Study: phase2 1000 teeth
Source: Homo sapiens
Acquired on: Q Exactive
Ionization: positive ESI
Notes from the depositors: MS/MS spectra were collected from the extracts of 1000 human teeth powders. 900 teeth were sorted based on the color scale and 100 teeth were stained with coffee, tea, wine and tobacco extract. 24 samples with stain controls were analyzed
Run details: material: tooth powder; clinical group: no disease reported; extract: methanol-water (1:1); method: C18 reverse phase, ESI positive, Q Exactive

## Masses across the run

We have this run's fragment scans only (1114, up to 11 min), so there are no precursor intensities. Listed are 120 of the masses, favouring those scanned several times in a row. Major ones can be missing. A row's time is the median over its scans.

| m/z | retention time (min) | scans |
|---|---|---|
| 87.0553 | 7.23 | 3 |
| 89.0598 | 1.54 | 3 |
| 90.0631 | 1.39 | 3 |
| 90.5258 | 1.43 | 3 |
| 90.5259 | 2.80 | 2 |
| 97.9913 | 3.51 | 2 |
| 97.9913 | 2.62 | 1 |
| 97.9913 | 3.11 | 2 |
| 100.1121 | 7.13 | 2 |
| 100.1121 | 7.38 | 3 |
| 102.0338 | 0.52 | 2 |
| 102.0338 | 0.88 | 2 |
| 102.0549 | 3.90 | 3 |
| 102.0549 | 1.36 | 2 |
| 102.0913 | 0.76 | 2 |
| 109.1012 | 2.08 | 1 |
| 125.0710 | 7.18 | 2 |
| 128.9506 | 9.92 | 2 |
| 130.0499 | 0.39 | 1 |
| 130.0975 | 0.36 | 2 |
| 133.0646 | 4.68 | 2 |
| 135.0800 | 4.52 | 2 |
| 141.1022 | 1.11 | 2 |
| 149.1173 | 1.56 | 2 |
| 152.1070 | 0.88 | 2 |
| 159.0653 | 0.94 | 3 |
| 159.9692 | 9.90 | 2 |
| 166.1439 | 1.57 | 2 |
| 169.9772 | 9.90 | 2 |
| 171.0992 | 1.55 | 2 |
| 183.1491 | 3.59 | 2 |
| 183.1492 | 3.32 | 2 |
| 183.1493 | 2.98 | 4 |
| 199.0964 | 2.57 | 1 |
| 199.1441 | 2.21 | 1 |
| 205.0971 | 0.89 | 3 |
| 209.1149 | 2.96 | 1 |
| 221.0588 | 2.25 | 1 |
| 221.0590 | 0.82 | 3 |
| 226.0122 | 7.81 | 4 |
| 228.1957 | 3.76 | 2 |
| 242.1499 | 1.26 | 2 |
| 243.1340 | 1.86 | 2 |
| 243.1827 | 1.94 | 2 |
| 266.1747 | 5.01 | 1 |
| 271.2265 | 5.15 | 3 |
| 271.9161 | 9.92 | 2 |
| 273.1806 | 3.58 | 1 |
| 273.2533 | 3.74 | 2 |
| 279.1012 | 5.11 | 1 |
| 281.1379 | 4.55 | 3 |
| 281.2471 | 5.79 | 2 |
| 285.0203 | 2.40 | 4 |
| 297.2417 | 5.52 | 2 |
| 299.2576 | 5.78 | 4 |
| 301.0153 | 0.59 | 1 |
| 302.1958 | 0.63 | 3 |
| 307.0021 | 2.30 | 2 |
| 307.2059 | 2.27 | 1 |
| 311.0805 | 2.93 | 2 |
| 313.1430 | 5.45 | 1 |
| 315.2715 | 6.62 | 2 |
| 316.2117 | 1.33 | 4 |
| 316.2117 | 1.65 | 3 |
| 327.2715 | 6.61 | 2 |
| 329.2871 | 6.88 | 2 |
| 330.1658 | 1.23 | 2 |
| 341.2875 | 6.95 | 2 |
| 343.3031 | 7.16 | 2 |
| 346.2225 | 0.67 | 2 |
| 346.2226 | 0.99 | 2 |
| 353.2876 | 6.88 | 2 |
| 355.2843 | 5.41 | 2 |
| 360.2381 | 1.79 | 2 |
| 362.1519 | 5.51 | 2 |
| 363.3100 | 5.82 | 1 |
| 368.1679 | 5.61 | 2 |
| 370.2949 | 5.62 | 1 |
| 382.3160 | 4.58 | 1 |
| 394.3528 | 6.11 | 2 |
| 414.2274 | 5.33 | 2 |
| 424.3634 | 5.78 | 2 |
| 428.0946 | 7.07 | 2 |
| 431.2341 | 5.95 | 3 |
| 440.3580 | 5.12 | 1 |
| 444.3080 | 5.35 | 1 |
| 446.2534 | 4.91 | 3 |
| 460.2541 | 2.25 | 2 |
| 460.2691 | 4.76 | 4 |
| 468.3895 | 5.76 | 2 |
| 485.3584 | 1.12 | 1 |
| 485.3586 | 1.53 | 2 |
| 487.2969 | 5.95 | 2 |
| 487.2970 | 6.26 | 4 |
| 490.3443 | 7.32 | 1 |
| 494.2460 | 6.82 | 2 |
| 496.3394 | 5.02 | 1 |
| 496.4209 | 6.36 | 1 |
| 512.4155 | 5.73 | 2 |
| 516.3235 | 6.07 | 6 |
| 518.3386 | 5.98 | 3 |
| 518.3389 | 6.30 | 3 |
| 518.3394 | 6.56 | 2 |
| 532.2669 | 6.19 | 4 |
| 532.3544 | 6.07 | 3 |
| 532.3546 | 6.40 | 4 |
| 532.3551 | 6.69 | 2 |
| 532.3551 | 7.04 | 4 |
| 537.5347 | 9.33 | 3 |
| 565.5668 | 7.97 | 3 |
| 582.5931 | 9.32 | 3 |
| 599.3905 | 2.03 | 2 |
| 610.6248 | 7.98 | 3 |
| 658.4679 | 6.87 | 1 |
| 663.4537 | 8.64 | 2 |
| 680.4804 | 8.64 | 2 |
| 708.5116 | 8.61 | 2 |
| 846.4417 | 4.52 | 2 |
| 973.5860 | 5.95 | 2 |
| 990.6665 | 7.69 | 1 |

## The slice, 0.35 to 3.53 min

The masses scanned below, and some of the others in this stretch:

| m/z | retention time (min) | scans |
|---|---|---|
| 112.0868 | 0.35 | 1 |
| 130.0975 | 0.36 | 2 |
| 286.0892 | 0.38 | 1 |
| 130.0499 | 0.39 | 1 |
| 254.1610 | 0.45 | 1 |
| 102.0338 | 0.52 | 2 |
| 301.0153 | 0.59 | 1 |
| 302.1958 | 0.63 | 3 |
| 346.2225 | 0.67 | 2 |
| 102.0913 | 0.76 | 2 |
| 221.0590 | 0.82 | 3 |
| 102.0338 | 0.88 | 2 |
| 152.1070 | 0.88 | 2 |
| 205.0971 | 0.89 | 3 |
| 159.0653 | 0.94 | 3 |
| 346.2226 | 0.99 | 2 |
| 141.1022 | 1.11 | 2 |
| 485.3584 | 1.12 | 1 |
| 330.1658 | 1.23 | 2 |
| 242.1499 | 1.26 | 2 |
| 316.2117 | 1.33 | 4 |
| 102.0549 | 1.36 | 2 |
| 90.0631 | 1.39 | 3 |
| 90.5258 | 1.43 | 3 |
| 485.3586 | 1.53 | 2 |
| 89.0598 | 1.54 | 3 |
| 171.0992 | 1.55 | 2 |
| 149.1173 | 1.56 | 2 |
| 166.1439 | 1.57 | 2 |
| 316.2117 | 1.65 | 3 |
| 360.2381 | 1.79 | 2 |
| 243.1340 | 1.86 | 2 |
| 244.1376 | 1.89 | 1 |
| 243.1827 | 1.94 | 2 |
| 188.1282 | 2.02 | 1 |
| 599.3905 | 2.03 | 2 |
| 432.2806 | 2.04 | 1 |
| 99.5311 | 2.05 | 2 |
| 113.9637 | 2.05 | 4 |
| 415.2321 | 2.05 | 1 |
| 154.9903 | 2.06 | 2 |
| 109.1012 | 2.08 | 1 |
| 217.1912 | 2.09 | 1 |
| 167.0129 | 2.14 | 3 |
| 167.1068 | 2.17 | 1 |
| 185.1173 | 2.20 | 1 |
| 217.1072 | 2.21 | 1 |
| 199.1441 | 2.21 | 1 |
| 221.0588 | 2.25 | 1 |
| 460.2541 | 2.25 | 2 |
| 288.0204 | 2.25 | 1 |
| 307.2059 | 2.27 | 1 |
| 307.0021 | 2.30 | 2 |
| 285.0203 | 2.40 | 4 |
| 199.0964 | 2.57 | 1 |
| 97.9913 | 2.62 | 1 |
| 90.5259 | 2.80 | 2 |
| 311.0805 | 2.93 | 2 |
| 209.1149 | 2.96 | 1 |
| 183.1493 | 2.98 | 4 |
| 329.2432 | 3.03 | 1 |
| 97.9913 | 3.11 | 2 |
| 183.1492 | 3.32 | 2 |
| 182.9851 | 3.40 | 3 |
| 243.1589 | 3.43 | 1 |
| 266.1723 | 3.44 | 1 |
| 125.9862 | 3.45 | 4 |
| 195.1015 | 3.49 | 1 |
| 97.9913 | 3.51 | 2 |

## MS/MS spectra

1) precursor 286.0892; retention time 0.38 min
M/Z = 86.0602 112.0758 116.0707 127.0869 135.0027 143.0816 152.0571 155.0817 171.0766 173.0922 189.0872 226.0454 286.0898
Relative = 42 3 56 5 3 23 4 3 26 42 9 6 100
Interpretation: Composition C10H17NNaO7+; not identified further. This ion alone may not settle the call. Estimated probability 0.96.
Peak assignments: m/z 86.0602 C4H8NO+; m/z 112.0758 C6H10NO+; m/z 116.0707 C5H10NO2+; m/z 286.0898 precursor

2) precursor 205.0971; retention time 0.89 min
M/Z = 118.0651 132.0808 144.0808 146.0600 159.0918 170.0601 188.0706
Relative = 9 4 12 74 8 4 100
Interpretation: C11H12N2O2, seen as [M+H]+. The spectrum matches Tryptophan, c1ccc2c(CC(N)C(=O)O)c[nH]c2c1 (MSI level 2). The isomer O=C(O)CNCc1c[nH]c2ccccc12 fits about as well. (Indoles and derivatives).
Peak assignments: m/z 118.0651 C8H8N+; m/z 132.0808 C9H10N+; m/z 144.0808 C10H10N+; m/z 146.0600 C9H8NO+; m/z 159.0918 C10H11N2+; m/z 170.0601 C11H8NO+; m/z 188.0706 C11H10NO2+

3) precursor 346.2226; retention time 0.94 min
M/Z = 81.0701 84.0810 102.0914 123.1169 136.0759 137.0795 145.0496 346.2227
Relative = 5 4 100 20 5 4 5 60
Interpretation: Ion C17H32NO6+, likely [M+H]+ of C17H31NO6; structure open. Estimated probability 0.99.
Possible structures for C17H31NO6 [M+H]+ (probability): CC1(C)CC(OC(=O)CCC(=O)OCCO)CC(C)(C)N1CCO (in silico) (0.16); CC1(C)CC(OCCOC(=O)CCC(=O)O)CC(C)(C)N1CCO (in silico) (0.05); none of these (0.79)
Peak assignments: m/z 81.0701 C6H9+; m/z 84.0810 C5H10N+; m/z 102.0914 C5H12NO+; m/z 123.1169 C9H15+; m/z 136.0759 C8H10NO+; m/z 145.0496 C6H9O4+; m/z 346.2227 precursor

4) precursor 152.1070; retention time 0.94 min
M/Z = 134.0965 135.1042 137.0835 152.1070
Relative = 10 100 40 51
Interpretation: Ion C9H14NO+, likely [M+H]+ of C9H13NO; structure open. Estimated probability 0.85.
Peak assignments: m/z 134.0965 C9H12N+; m/z 135.1042 C9H13N+•; m/z 137.0835 C8H11NO+•; m/z 152.1070 precursor

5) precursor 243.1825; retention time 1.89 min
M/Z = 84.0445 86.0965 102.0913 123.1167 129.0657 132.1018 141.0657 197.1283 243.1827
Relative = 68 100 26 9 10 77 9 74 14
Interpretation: Candidate ion formulas, none certain: C11H23N4O2+ 0.21. Small ions: 141.0657 C6H9N2O2+, 129.0657 C5H9N2O2+, 123.1167 C9H15+, 86.0965 C5H12N+, 84.0445 C4H6NO+. Often a marker: 86.0965 (leucine or isoleucine immonium), 84.0445 (glutamate or glutamine fragment); isomers are possible.

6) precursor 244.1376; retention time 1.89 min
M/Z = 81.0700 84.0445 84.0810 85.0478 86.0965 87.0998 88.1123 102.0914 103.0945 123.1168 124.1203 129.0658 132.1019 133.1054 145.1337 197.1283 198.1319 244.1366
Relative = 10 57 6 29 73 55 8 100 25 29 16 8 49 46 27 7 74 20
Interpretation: Candidate ion formulas, none certain: C12H22NO2S+ 0.56. Top candidate: [M+H]+ of C12H21NO2S. Under C12H22NO2S+: fragments: 198.1319 C11H20NS+, 133.1054 C7H17S+, 132.1019 C6H14NO2+, 123.1168 C9H15+, 102.0914 C5H12NO+, 88.1123 C5H14N+, 86.0965 C5H12N+, 84.0810 C5H10N+, 84.0445 C4H6NO+, 81.0700 C6H9+. Mass differences fit CH2O2 to 198.1319.

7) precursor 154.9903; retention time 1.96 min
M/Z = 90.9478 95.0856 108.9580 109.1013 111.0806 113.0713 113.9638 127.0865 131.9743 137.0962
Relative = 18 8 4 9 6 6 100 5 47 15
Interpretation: Probably not a sample metabolite as such: iron adduct ion, FeC4H7N2O+. Estimated probability 0.92.

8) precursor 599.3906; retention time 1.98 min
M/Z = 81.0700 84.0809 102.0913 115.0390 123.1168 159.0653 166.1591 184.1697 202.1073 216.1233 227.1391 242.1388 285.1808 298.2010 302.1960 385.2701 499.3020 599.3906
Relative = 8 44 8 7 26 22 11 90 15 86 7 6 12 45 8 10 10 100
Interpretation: Ion formula probably C31H55N2O9+. Estimated probability 0.67.
Peak assignments: m/z 81.0700 C6H9+; m/z 84.0809 C5H10N+; m/z 102.0913 C5H12NO+; m/z 115.0390 C5H7O3+; m/z 123.1168 C9H15+; m/z 159.0653 C7H11O4+; m/z 166.1591 C11H20N+; m/z 184.1697 C11H22NO+; m/z 202.1073 C9H16NO4+; m/z 216.1233 C10H18NO4+; m/z 227.1391 C11H19N2O3+; m/z 242.1388 C12H20NO4+; m/z 285.1808 C14H25N2O4+; m/z 298.2010 C16H28NO4+; m/z 302.1960 C15H28NO5+; m/z 385.2701 C20H37N2O5+; m/z 499.3020 C25H43N2O8+; m/z 599.3906 precursor

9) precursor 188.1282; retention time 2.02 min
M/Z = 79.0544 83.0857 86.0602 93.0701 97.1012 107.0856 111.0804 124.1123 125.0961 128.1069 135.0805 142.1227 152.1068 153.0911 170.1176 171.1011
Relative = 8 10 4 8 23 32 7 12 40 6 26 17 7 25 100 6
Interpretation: [M+H]+ of C9H17NO3; best candidate, uncertain: 9-amino-9-oxononanoic acid, NC(=O)CCCCCCCC(=O)O. Estimated probability 0.53. Likely class: Fatty Acyls.
Possible structures for C9H17NO3 [M+H]+ (probability): 9-amino-9-oxononanoic acid, NC(=O)CCCCCCCC(=O)O (0.53); 8-amino-7-oxononanoic acid, CC(N)C(=O)CCCCCC(=O)O (0.07); 8-amino-2-methyl-8-oxooctanoic acid, CC(CCCCCC(N)=O)C(=O)O (0.05); none of these (0.35)
Peak assignments: m/z 79.0544 C6H7+; m/z 83.0857 C6H11+; m/z 86.0602 C4H8NO+; m/z 93.0701 C7H9+; m/z 97.1012 C7H13+; m/z 107.0856 C8H11+; m/z 111.0804 C7H11O+; m/z 124.1123 C8H14N+; m/z 125.0961 C8H13O+; m/z 128.1069 C7H14NO+; m/z 135.0805 C9H11O+; m/z 142.1227 C8H16NO+; m/z 152.1068 C9H14NO+; m/z 153.0911 C9H13O2+; m/z 170.1176 C9H16NO2+; m/z 171.1011 C9H15O3+

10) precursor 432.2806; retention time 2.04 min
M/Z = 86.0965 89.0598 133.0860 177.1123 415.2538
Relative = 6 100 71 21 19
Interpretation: Likely Nonaethylene glycol, OCCOCCOCCOCCOCCOCCOCCOCCOCCO (C18H38O10, [M+NH4]+). Estimated probability 0.88. Likely class: Organooxygen compounds.
Possible structures for C18H38O10 [M+NH4]+ (probability): Nonaethylene glycol, OCCOCCOCCOCCOCCOCCOCCOCCOCCO (0.88); none of these (0.12)
Peak assignments: m/z 89.0598 C4H9O2+ from *CCOCCO; m/z 133.0860 C6H13O3+ from *CCOCCOCCO; m/z 177.1123 C8H17O4+ from *CCOCCOCCOCCO; m/z 415.2538 C18H39O10+

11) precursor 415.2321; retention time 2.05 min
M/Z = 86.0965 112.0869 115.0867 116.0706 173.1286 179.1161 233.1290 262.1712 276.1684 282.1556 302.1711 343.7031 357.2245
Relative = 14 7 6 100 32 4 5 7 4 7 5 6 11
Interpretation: Small ions: 116.0706 C5H10NO2+, 115.0867 C5H11N2O+, 112.0869 C5H10N3+, 86.0965 C5H12N+.

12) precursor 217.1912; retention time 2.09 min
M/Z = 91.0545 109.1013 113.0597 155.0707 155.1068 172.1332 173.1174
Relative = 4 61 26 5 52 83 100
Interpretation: Composition C11H25N2O2+; not identified further. This scan alone may not settle the call. Estimated probability 0.93.
Peak assignments: m/z 91.0545 C7H7+; m/z 109.1013 C8H13+; m/z 113.0597 C6H9O2+; m/z 172.1332 C9H18NO2+

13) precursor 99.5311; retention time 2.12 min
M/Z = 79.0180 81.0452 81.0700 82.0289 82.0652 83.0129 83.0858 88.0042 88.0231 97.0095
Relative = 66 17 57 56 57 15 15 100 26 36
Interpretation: Unassigned.

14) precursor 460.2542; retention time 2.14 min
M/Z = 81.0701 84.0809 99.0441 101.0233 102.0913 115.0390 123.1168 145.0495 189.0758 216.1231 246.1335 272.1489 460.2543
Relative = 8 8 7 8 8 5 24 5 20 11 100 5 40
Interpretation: Ion C22H38NO9+, likely [M+H]+ of C22H37NO9; structure open. Estimated probability 0.87.
Possible structures for C22H37NO9 [M+H]+ (probability): COC(=O)CCC(=O)OC1CC(C)(C)N(CCOC(=O)CCC(=O)OCCO)C(C)(C)C1 (in silico) (0.20); none of these (0.80)
Peak assignments: m/z 81.0701 C6H9+; m/z 84.0809 C5H10N+; m/z 99.0441 C5H7O2+; m/z 101.0233 C4H5O3+; m/z 102.0913 C5H12NO+; m/z 115.0390 C5H7O3+; m/z 123.1168 C9H15+; m/z 145.0495 C6H9O4+; m/z 189.0758 C8H13O5+; m/z 216.1231 C10H18NO4+; m/z 246.1335 C11H20NO5+; m/z 272.1489 C13H22NO5+; m/z 460.2543 precursor

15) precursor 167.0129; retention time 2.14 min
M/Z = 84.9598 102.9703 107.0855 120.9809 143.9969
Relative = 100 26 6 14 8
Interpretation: Reads as inorganic or metal-containing ion. Estimated probability 0.80.

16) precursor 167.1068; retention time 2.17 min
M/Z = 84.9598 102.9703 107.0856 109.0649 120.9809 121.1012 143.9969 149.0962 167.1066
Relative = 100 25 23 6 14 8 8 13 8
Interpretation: Ion formula probably C10H15O2+. Possibly formed in the source. Some main peaks are unassigned, so the spectrum may be mixed.

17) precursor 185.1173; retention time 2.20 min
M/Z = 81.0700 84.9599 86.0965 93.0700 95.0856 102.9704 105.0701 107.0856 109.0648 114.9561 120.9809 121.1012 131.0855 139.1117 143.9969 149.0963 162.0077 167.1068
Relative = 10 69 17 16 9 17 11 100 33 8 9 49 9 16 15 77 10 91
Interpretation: Mass differences fit H2O to 167.1068, 2 H2O to 149.0963, CH2O2 to 139.1117, CH2O2 + H2O to 121.1012. Small ions: 121.1012 C9H13+, 109.0648 C7H9O+, 107.0856 C8H11+, 95.0856 C7H11+, 93.0700 C7H9+, 81.0700 C6H9+.

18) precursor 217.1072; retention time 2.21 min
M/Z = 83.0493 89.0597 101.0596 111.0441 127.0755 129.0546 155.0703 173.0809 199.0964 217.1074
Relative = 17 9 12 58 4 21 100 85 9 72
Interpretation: [M+H]+ of C10H16O5; best candidate, uncertain: Lactone G (AA-DEG), O=C1CCCCC(=O)OCCOCCO1. Estimated probability 0.62.
Possible structures for C10H16O5 [M+H]+ (probability): Lactone G (AA-DEG), O=C1CCCCC(=O)OCCOCCO1 (0.62); none of these (0.38)
Peak assignments: m/z 83.0493 C5H7O+; m/z 89.0597 C4H9O2+; m/z 101.0596 C5H9O2+; m/z 111.0441 C6H7O2+; m/z 127.0755 C7H11O2+; m/z 129.0546 C6H9O3+; m/z 155.0703 C8H11O3+; m/z 173.0809 C8H13O4+; m/z 199.0964 C10H15O4+; m/z 217.1074 precursor

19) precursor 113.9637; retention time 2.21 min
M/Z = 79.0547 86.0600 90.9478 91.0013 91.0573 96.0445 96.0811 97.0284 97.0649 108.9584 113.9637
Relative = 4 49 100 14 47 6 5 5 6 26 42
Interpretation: Unassigned.

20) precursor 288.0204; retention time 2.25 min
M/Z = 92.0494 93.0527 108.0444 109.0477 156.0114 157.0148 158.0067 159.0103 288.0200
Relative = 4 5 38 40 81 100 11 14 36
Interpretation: Composition C10H11ClN3O3S+; not identified further. Estimated probability 0.92.
Peak assignments: m/z 92.0494 C6H6N+; m/z 108.0444 C6H6NO+; m/z 156.0114 C6H6NO2S+; m/z 159.0103 C6H7O3S+; m/z 288.0200 precursor

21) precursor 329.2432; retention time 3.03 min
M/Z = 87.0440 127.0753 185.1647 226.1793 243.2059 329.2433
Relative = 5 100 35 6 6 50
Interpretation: Ion formula probably C17H33N2O4+. Estimated probability 0.85.
Peak assignments: m/z 87.0440 C4H7O2+; m/z 127.0753 C7H11O2+; m/z 185.1647 C10H21N2O+; m/z 226.1793 C13H24NO2+; m/z 243.2059 C13H27N2O2+; m/z 329.2433 precursor

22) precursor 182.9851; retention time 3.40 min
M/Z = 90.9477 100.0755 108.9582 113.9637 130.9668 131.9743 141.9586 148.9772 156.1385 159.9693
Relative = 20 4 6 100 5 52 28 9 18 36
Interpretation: Reads as inorganic or metal-containing ion. Estimated probability 0.80.

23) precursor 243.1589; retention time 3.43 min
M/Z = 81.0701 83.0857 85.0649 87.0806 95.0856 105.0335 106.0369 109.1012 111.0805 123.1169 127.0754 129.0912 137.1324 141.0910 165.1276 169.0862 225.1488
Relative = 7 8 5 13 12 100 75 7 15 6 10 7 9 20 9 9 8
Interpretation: Ion C13H23O4+, likely [M+H]+ of C13H22O4; structure open. Estimated probability 0.76.
Peak assignments: m/z 81.0701 C6H9+; m/z 83.0857 C6H11+; m/z 85.0649 C5H9O+; m/z 87.0806 C5H11O+; m/z 95.0856 C7H11+; m/z 105.0335 C7H5O+; m/z 109.1012 C8H13+; m/z 111.0805 C7H11O+; m/z 123.1169 C9H15+; m/z 127.0754 C7H11O2+; m/z 129.0912 C7H13O2+; m/z 137.1324 C10H17+; m/z 141.0910 C8H13O2+; m/z 165.1276 C11H17O+; m/z 169.0862 C9H13O3+; m/z 225.1488 C13H21O3+

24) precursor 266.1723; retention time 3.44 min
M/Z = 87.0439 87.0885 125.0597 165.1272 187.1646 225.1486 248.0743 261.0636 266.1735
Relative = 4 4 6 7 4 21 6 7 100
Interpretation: Ion C13H25NNaO3+, likely [M+Na]+ of C13H25NO3; structure open. This ion alone may not settle the call. Estimated probability 0.91.
Peak assignments: m/z 87.0439 C4H7O2+; m/z 125.0597 C7H9O2+; m/z 165.1272 C11H17O+; m/z 225.1486 C13H21O3+; m/z 266.1735 precursor

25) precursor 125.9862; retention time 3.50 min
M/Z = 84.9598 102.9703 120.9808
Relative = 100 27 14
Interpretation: Probably not a sample metabolite as such: calcium adduct ion, CaC3H4NO2+. Estimated probability 0.65.

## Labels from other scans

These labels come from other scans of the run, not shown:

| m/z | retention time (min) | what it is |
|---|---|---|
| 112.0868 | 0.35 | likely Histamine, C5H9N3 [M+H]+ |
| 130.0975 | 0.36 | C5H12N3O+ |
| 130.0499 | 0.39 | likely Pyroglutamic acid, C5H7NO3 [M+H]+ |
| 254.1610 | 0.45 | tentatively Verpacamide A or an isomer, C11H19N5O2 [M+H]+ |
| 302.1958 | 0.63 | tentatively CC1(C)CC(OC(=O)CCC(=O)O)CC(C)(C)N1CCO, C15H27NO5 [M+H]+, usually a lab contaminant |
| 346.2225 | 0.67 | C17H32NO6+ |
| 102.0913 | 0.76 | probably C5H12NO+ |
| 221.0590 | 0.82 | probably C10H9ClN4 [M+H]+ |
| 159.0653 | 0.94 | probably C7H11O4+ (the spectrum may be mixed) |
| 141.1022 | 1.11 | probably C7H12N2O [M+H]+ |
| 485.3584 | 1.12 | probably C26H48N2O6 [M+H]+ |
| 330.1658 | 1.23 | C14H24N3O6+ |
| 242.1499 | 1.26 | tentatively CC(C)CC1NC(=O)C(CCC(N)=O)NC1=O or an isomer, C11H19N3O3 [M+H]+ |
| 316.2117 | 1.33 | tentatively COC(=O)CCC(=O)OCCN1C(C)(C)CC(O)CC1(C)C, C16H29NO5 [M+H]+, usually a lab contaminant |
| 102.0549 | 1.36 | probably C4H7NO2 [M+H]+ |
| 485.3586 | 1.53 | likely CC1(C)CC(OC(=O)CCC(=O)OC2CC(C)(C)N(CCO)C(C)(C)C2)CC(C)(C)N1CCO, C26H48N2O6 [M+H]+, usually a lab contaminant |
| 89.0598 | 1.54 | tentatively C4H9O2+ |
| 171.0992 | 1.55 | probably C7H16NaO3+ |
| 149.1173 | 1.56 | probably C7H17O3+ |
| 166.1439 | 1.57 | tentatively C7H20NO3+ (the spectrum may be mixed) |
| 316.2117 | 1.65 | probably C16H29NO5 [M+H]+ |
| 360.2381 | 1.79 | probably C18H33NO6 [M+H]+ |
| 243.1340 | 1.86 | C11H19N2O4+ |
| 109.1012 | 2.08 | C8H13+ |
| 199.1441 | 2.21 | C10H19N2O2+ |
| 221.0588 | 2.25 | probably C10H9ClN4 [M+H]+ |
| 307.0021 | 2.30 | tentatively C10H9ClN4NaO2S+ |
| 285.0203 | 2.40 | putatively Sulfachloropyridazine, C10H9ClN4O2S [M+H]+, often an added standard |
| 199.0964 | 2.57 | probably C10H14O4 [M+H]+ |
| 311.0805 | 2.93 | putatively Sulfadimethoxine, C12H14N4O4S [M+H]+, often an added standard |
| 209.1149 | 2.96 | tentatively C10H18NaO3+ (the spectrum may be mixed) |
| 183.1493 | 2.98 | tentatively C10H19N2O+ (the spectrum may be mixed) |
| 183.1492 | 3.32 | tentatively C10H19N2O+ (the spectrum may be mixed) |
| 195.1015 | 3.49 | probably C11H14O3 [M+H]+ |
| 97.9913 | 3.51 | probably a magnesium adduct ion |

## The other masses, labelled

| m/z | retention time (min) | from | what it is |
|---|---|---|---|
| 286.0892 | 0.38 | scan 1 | probably C10H17NNaO7+ |
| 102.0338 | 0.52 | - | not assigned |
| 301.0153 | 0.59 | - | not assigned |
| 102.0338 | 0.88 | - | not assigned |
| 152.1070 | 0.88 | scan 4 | probably C9H13NO [M+H]+ |
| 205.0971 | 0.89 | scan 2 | putatively Tryptophan or an isomer, C11H12N2O2 [M+H]+ |
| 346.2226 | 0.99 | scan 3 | probably C17H31NO6 [M+H]+ |
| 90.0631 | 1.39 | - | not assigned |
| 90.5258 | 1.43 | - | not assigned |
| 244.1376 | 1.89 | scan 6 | not assigned |
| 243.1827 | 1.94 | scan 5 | not assigned |
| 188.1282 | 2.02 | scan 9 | tentatively 9-amino-9-oxononanoic acid, C9H17NO3 [M+H]+ |
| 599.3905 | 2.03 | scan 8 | tentatively C31H55N2O9+ |
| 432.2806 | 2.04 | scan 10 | likely Nonaethylene glycol, C18H38O10 [M+NH4]+, usually a lab contaminant |
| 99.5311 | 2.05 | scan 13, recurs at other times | not assigned (perhaps background, or a peak's tail) |
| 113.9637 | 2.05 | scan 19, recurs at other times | not assigned (perhaps background, or a peak's tail) |
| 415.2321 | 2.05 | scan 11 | not assigned |
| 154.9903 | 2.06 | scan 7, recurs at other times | probably an iron adduct ion (perhaps background, or a peak's tail) |
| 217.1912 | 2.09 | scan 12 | probably C11H25N2O2+ |
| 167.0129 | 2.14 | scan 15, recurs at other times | probably an inorganic or metal-containing ion (perhaps background, or a peak's tail) |
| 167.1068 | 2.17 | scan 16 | tentatively C10H15O2+ (the spectrum may be mixed) |
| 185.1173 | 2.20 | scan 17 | not assigned |
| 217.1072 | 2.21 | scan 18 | tentatively Lactone G (AA-DEG), C10H16O5 [M+H]+, usually a lab contaminant |
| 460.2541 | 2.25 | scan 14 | probably C22H37NO9 [M+H]+ |
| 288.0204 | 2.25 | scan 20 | C10H11ClN3O3S+ |
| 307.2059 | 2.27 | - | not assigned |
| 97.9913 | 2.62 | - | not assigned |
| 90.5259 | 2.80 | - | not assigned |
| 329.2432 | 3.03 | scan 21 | tentatively C17H33N2O4+ |
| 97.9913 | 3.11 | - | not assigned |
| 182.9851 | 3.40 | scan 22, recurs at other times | probably an inorganic or metal-containing ion (perhaps background, or a peak's tail) |
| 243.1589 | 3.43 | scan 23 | probably C13H22O4 [M+H]+ |
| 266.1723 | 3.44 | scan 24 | probably C13H25NO3 [M+Na]+ |
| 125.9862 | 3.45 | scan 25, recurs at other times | probably a calcium adduct ion (perhaps background, or a peak's tail) |